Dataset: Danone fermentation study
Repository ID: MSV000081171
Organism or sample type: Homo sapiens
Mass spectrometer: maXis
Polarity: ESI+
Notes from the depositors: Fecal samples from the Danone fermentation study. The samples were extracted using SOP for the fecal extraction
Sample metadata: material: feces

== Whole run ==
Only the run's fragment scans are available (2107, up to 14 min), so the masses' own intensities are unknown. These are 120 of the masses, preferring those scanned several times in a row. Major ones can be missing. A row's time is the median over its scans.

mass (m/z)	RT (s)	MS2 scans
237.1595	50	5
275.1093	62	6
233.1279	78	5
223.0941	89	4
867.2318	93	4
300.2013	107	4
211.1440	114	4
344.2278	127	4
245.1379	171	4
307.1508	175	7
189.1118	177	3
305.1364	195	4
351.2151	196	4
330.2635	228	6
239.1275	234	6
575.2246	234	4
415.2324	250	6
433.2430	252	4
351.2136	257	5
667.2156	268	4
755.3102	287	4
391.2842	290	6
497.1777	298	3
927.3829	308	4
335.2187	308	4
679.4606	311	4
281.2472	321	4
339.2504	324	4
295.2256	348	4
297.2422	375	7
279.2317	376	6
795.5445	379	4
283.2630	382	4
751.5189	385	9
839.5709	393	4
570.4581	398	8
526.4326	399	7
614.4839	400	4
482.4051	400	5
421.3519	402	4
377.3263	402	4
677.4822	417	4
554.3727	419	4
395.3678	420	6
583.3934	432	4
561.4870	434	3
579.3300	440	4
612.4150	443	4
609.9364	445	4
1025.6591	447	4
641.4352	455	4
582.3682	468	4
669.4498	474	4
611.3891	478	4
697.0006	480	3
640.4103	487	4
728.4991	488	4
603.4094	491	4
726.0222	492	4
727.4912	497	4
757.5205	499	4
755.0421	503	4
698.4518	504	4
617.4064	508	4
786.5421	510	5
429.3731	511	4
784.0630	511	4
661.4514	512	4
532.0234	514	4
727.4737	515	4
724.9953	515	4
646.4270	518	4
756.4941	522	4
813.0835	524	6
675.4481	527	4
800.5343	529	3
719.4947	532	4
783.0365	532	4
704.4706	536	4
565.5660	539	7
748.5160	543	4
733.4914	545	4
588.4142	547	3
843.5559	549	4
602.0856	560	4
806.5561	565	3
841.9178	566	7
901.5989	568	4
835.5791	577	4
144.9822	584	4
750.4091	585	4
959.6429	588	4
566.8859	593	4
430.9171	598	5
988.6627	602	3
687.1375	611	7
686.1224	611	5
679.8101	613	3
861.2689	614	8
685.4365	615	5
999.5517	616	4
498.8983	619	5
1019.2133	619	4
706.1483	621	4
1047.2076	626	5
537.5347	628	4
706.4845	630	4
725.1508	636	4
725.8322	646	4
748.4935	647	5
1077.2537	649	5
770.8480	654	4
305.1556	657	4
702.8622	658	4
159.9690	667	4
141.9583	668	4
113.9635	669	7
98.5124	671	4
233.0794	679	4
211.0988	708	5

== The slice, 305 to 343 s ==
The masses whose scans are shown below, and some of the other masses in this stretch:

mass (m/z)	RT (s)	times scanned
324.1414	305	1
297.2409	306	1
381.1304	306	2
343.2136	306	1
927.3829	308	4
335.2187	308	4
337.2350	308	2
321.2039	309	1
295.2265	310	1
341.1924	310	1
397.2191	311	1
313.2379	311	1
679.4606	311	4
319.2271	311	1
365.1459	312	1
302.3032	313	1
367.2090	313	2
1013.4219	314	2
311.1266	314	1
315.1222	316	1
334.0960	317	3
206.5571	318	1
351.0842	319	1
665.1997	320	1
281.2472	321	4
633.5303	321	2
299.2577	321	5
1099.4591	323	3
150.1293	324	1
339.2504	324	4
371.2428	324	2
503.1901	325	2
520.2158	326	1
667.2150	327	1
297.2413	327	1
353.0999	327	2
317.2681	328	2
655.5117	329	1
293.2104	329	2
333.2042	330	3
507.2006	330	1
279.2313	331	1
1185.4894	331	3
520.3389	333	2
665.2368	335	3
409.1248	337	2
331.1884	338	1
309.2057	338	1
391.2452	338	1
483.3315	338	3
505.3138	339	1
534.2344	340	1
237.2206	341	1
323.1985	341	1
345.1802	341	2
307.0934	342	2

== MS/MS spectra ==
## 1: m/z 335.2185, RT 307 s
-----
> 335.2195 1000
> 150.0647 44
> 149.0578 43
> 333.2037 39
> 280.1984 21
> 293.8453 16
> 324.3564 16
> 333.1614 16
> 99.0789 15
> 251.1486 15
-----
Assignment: Ion formula probably C18H32NaO4+.

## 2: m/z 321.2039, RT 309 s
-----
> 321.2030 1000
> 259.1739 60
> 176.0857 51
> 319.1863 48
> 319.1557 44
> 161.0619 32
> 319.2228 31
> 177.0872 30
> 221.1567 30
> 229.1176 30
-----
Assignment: Ion formula probably C17H30NaO4+. This ion alone may not settle the call.

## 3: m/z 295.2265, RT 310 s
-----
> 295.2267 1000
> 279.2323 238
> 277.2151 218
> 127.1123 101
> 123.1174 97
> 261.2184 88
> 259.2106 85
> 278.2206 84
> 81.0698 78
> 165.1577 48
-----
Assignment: Composition C18H31O3+; not identified further.

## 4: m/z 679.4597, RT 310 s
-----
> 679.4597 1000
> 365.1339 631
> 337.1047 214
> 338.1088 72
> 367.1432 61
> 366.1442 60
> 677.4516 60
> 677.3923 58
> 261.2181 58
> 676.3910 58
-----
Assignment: Ion formula probably C33H68NaO12+. This ion alone may not settle the call.

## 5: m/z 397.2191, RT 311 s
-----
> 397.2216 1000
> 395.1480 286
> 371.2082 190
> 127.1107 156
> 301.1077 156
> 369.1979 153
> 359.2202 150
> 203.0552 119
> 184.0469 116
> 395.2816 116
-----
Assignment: Formula: undetermined. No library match.

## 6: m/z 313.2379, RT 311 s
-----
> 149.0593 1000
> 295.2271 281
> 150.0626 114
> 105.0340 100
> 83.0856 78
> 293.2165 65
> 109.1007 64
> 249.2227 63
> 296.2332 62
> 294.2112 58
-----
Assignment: Ion formula probably C18H33O4+. This scan alone may not settle the call. Estimated probability 0.84.
Peak formulas, by exact mass:
- 295.2271: C18H31O3+
- 149.0593: C9H9O2+
- 109.1007: C8H13+
- 105.0340: C7H5O+
- 83.0856: C6H11+

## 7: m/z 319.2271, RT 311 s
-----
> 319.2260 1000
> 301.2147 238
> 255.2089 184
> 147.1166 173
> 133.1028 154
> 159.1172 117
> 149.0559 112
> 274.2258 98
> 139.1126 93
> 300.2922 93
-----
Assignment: Ion formula probably C20H31O3+.

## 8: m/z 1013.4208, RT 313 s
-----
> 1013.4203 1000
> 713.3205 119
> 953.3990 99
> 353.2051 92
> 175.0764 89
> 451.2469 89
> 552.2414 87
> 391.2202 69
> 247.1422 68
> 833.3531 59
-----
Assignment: Ion formula probably C46H70NaO23+. This scan alone may not settle the call.

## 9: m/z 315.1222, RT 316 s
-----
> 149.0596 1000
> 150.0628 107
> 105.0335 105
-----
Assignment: [M+H]+ of C18H18O5; best candidate, uncertain: Diethylene glycol dibenzoate, O=C(OCCOCCOC(=O)c1ccccc1)c1ccccc1. Estimated probability 0.62.
Peak formulas, by exact mass:
- 149.0596: C9H9O2+
- 105.0335: C7H5O+
Candidates for C18H18O5 [M+H]+, with the chance of each:
- Diethylene glycol dibenzoate, O=C(OCCOCCOC(=O)c1ccccc1)c1ccccc1 (0.62)
- none of these (0.38)

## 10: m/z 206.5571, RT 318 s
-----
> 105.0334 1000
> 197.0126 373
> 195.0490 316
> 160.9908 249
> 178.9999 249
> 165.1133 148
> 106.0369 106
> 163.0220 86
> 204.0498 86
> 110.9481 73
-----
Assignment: Formula: undetermined. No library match.

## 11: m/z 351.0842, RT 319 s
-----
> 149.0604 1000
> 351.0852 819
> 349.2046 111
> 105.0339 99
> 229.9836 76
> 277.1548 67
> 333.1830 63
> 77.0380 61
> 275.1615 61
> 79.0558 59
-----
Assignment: Ion formula probably C18H16NaO6+. This scan alone may not settle the call. Estimated probability 0.79.
Peak formulas, by exact mass:
- 351.0852: C18H16NaO6+ precursor
- 149.0604: C9H9O2+
- 105.0339: C7H5O+
- 77.0380: C6H5+

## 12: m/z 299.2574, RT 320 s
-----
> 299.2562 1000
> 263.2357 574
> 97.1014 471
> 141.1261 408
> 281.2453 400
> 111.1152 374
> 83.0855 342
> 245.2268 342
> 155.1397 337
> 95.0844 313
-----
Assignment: Composition C18H35O3+; not identified further. This scan alone may not settle the call.

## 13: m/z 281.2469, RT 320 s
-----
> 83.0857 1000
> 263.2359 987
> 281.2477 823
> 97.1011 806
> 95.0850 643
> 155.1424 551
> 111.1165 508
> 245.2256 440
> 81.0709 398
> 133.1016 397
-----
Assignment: Likely formula C18H32O2 ([M+H]+, ion C18H33O2+). Estimated probability 0.82. Class: Fatty Acyls.
Peak formulas, by exact mass:
- 281.2477: C18H33O2+ precursor
- 263.2359: C18H31O+
- 245.2256: C18H29+
- 155.1424: C10H19O+
- 133.1016: C10H13+
- 111.1165: C8H15+
- 97.1011: C7H13+
- 95.0850: C7H11+
- 83.0857: C6H11+

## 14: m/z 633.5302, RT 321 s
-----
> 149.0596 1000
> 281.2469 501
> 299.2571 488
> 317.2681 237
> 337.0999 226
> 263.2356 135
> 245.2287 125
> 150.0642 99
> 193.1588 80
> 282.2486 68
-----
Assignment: Ion formula probably C36H73O8+. Estimated probability 0.67.
Peak formulas, by exact mass:
- 317.2681: C18H37O4+
- 299.2571: C18H35O3+
- 281.2469: C18H33O2+
- 193.1588: C13H21O+
- 149.0596: C9H9O2+

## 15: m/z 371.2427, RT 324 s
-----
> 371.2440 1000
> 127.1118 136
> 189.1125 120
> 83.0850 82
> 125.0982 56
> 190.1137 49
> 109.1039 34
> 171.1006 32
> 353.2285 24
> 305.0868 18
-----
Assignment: Ion formula probably C20H35O6+. This scan alone may not settle the call. Estimated probability 0.78.
Peak formulas, by exact mass:
- 371.2440: C20H35O6+ precursor
- 189.1125: C9H17O4+
- 171.1006: C9H15O3+
- 127.1118: C8H15O+
- 83.0850: C6H11+

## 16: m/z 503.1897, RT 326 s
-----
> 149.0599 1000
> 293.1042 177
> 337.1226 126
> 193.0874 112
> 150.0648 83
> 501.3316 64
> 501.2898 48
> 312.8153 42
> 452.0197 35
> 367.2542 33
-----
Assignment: Ion formula probably C26H31O10+. This scan alone may not settle the call. Estimated probability 0.76.
Peak formulas, by exact mass:
- 337.1226: C24H17O2+
- 149.0599: C9H9O2+

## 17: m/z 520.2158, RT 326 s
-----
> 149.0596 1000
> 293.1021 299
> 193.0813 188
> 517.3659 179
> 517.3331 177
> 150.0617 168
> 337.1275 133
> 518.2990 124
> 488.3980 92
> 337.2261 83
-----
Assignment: Ion formula probably C26H34NO10+. This scan alone may not settle the call. Estimated probability 0.79.
Peak formulas, by exact mass:
- 337.1275: C17H21O7+
- 293.1021: C15H17O6+
- 149.0596: C9H9O2+

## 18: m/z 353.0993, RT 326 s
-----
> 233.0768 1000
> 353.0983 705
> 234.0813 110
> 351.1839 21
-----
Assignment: Composition C18H18NaO6+; not identified further. This scan alone may not settle the call.

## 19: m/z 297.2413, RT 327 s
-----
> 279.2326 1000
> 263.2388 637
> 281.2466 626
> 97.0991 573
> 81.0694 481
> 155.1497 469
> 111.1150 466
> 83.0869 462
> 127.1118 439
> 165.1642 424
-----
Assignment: Ion formula probably C18H33O3+.

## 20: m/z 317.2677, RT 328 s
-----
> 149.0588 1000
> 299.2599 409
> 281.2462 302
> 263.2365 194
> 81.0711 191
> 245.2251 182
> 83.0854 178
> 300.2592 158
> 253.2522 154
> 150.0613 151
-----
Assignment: Likely formula C18H36O4 ([M+H]+, ion C18H37O4+).

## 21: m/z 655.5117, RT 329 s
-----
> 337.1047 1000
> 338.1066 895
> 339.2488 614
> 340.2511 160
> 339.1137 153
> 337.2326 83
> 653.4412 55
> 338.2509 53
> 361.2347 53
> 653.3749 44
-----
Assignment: Appears at about the same time as scan 20, and together they fit one molecule, C18H36O4, as [M+H]+ there and [2M+Na]+ here. That would make the ion C36H72NaO8+.

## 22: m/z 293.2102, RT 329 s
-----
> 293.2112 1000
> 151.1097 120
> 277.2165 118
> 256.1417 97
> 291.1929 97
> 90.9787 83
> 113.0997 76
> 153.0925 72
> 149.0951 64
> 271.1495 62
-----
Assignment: Composition C18H29O3+; not identified further. This scan alone may not settle the call.

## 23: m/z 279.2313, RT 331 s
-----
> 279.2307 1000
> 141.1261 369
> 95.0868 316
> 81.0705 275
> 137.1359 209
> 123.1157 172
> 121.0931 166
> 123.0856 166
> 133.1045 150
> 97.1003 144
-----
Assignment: Composition C18H31O2+; not identified further.

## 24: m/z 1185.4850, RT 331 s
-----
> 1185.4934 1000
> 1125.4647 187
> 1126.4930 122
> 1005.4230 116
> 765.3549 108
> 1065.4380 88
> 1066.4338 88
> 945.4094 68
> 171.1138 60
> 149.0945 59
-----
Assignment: Losses from the precursor: C2H4O2 to 1125.4647, C6H12O6 to 1005.4230. Formula: undetermined. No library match.

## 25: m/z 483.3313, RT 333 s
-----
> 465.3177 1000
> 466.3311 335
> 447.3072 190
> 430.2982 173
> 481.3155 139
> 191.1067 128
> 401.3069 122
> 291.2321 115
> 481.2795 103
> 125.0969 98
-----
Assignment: Ion formula probably C27H47O7+. This scan alone may not settle the call.

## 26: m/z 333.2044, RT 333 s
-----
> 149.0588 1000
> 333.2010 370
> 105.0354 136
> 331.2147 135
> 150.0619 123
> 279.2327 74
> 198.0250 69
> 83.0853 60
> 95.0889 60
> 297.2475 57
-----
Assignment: Likely formula C20H28O4 ([M+H]+, ion C20H29O4+). This scan alone may not settle the call. Estimated probability 0.71.
Peak formulas, by exact mass:
- 149.0588: C9H9O2+
- 83.0853: C6H11+

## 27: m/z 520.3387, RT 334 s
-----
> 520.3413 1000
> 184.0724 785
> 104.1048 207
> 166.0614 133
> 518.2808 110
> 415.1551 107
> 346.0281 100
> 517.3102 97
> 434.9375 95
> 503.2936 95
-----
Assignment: Likely formula C26H50NO7P ([M+H]+, ion C26H51NO7P+).

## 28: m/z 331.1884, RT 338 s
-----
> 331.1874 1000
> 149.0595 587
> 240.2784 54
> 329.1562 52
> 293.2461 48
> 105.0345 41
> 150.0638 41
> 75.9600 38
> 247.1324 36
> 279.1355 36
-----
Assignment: Ion formula probably C18H28NaO4+. This scan alone may not settle the call. Estimated probability 0.84.
Peak formulas, by exact mass:
- 331.1874: C18H28NaO4+ precursor
- 247.1324: C15H19O3+
- 149.0595: C9H9O2+

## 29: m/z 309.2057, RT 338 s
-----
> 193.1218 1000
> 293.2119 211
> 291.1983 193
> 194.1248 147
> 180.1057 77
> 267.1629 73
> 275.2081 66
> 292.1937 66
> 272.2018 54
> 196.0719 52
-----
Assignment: Composition C18H29O4+; not identified further. This scan alone may not settle the call. Estimated probability 0.93.
Peak formulas, by exact mass:
- 193.1218: C12H17O2+

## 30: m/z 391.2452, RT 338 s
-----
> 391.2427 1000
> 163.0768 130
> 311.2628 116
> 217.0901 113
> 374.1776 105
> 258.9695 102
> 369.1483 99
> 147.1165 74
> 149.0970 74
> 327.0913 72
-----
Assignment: Ion formula probably C21H36NaO5+. This scan alone may not settle the call.

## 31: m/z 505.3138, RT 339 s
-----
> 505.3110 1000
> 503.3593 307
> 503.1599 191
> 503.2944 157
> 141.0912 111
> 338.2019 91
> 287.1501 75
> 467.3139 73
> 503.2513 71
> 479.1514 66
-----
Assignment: Ion formula probably C27H46NaO7+. This ion alone may not settle the call.

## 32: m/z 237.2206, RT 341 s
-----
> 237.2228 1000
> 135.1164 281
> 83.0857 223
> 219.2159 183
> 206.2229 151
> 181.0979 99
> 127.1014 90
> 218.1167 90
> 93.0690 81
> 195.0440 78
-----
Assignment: By mass alone: 135.1164 C10H15+, 83.0857 C6H11+. Formula: undetermined. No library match.

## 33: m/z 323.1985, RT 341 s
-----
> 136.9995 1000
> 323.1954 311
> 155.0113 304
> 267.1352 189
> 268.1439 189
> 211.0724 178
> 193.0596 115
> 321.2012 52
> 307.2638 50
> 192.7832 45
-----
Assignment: Ion formula probably C15H32O5P+. This scan alone may not settle the call. Estimated probability 0.66.
Peak formulas, by exact mass:
- 323.1954: C15H32O5P+ precursor
- 267.1352: C11H24O5P+
- 211.0724: C7H16O5P+
- 136.9995: C3H6O4P+
Candidates for C15H31O5P [M+H]+, with the chance of each:
- (1-dodecoxy-1-oxopropan-2-yl)phosphonic acid, CCCCCCCCCCCCOC(=O)C(C)P(=O)(O)O (0.16)
- butyl 3-dibutoxyphosphorylpropanoate, CCCCOC(=O)CCP(=O)(OCCCC)OCCCC (0.04)
- (3-dodecoxy-3-oxopropyl)phosphonic acid, CCCCCCCCCCCCOC(=O)CCP(=O)(O)O (0.03)
- butyl 3-[bis[(2-methylpropan-2-yl)oxy]phosphoryl]propanoate, CCCCOC(=O)CCP(=O)(OC(C)(C)C)OC(C)(C)C (0.03)
- none of these (0.74)

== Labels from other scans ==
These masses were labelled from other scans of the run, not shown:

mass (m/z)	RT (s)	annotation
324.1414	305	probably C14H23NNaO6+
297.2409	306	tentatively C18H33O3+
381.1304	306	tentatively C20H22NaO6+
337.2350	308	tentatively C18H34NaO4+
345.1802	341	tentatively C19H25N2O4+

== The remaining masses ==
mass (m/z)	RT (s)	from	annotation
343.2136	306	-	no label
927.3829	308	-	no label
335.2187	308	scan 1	tentatively C18H32NaO4+
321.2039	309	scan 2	tentatively C17H30NaO4+
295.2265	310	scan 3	probably C18H31O3+
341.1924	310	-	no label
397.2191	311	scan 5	no label
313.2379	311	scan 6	tentatively C18H33O4+
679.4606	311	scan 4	tentatively C33H68NaO12+
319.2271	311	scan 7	tentatively C20H31O3+
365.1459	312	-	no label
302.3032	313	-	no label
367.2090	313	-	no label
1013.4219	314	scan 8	tentatively C46H70NaO23+
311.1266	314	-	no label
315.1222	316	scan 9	tentatively Diethylene glycol dibenzoate, C18H18O5 [M+H]+, usually a lab contaminant
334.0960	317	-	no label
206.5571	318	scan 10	no label
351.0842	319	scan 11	tentatively C18H16NaO6+
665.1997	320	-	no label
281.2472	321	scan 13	probably C18H32O2 [M+H]+
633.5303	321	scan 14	tentatively C36H73O8+
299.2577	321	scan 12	probably C18H35O3+
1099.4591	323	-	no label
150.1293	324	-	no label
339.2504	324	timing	probably [M+Na]+ of the molecule that gives 317.2681 (C18H36O4)
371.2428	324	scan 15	tentatively C20H35O6+
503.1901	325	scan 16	tentatively C26H31O10+
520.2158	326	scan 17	tentatively C26H34NO10+
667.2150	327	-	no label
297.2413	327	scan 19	tentatively C18H33O3+
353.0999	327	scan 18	probably C18H18NaO6+
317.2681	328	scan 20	probably C18H36O4 [M+H]+
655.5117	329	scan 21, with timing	probably [2M+Na]+ of the molecule that gives 317.2681 (C18H36O4)
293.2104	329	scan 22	probably C18H29O3+
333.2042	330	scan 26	probably C20H28O4 [M+H]+
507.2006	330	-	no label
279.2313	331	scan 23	probably C18H31O2+
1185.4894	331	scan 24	no label
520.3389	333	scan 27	probably C26H50NO7P [M+H]+
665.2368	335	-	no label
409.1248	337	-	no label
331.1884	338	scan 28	tentatively C18H28NaO4+
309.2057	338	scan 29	probably C18H29O4+
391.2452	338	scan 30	tentatively C21H36NaO5+
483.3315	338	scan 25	tentatively C27H47O7+
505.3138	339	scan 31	tentatively C27H46NaO7+
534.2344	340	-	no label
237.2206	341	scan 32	no label
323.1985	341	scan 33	tentatively C15H32O5P+
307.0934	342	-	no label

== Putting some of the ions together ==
- At 328 s, 3 masses probably come from one molecule, C18H36O4: 317.2681 [M+H]+, 339.2504 [M+Na]+ and 655.5117 [2M+Na]+.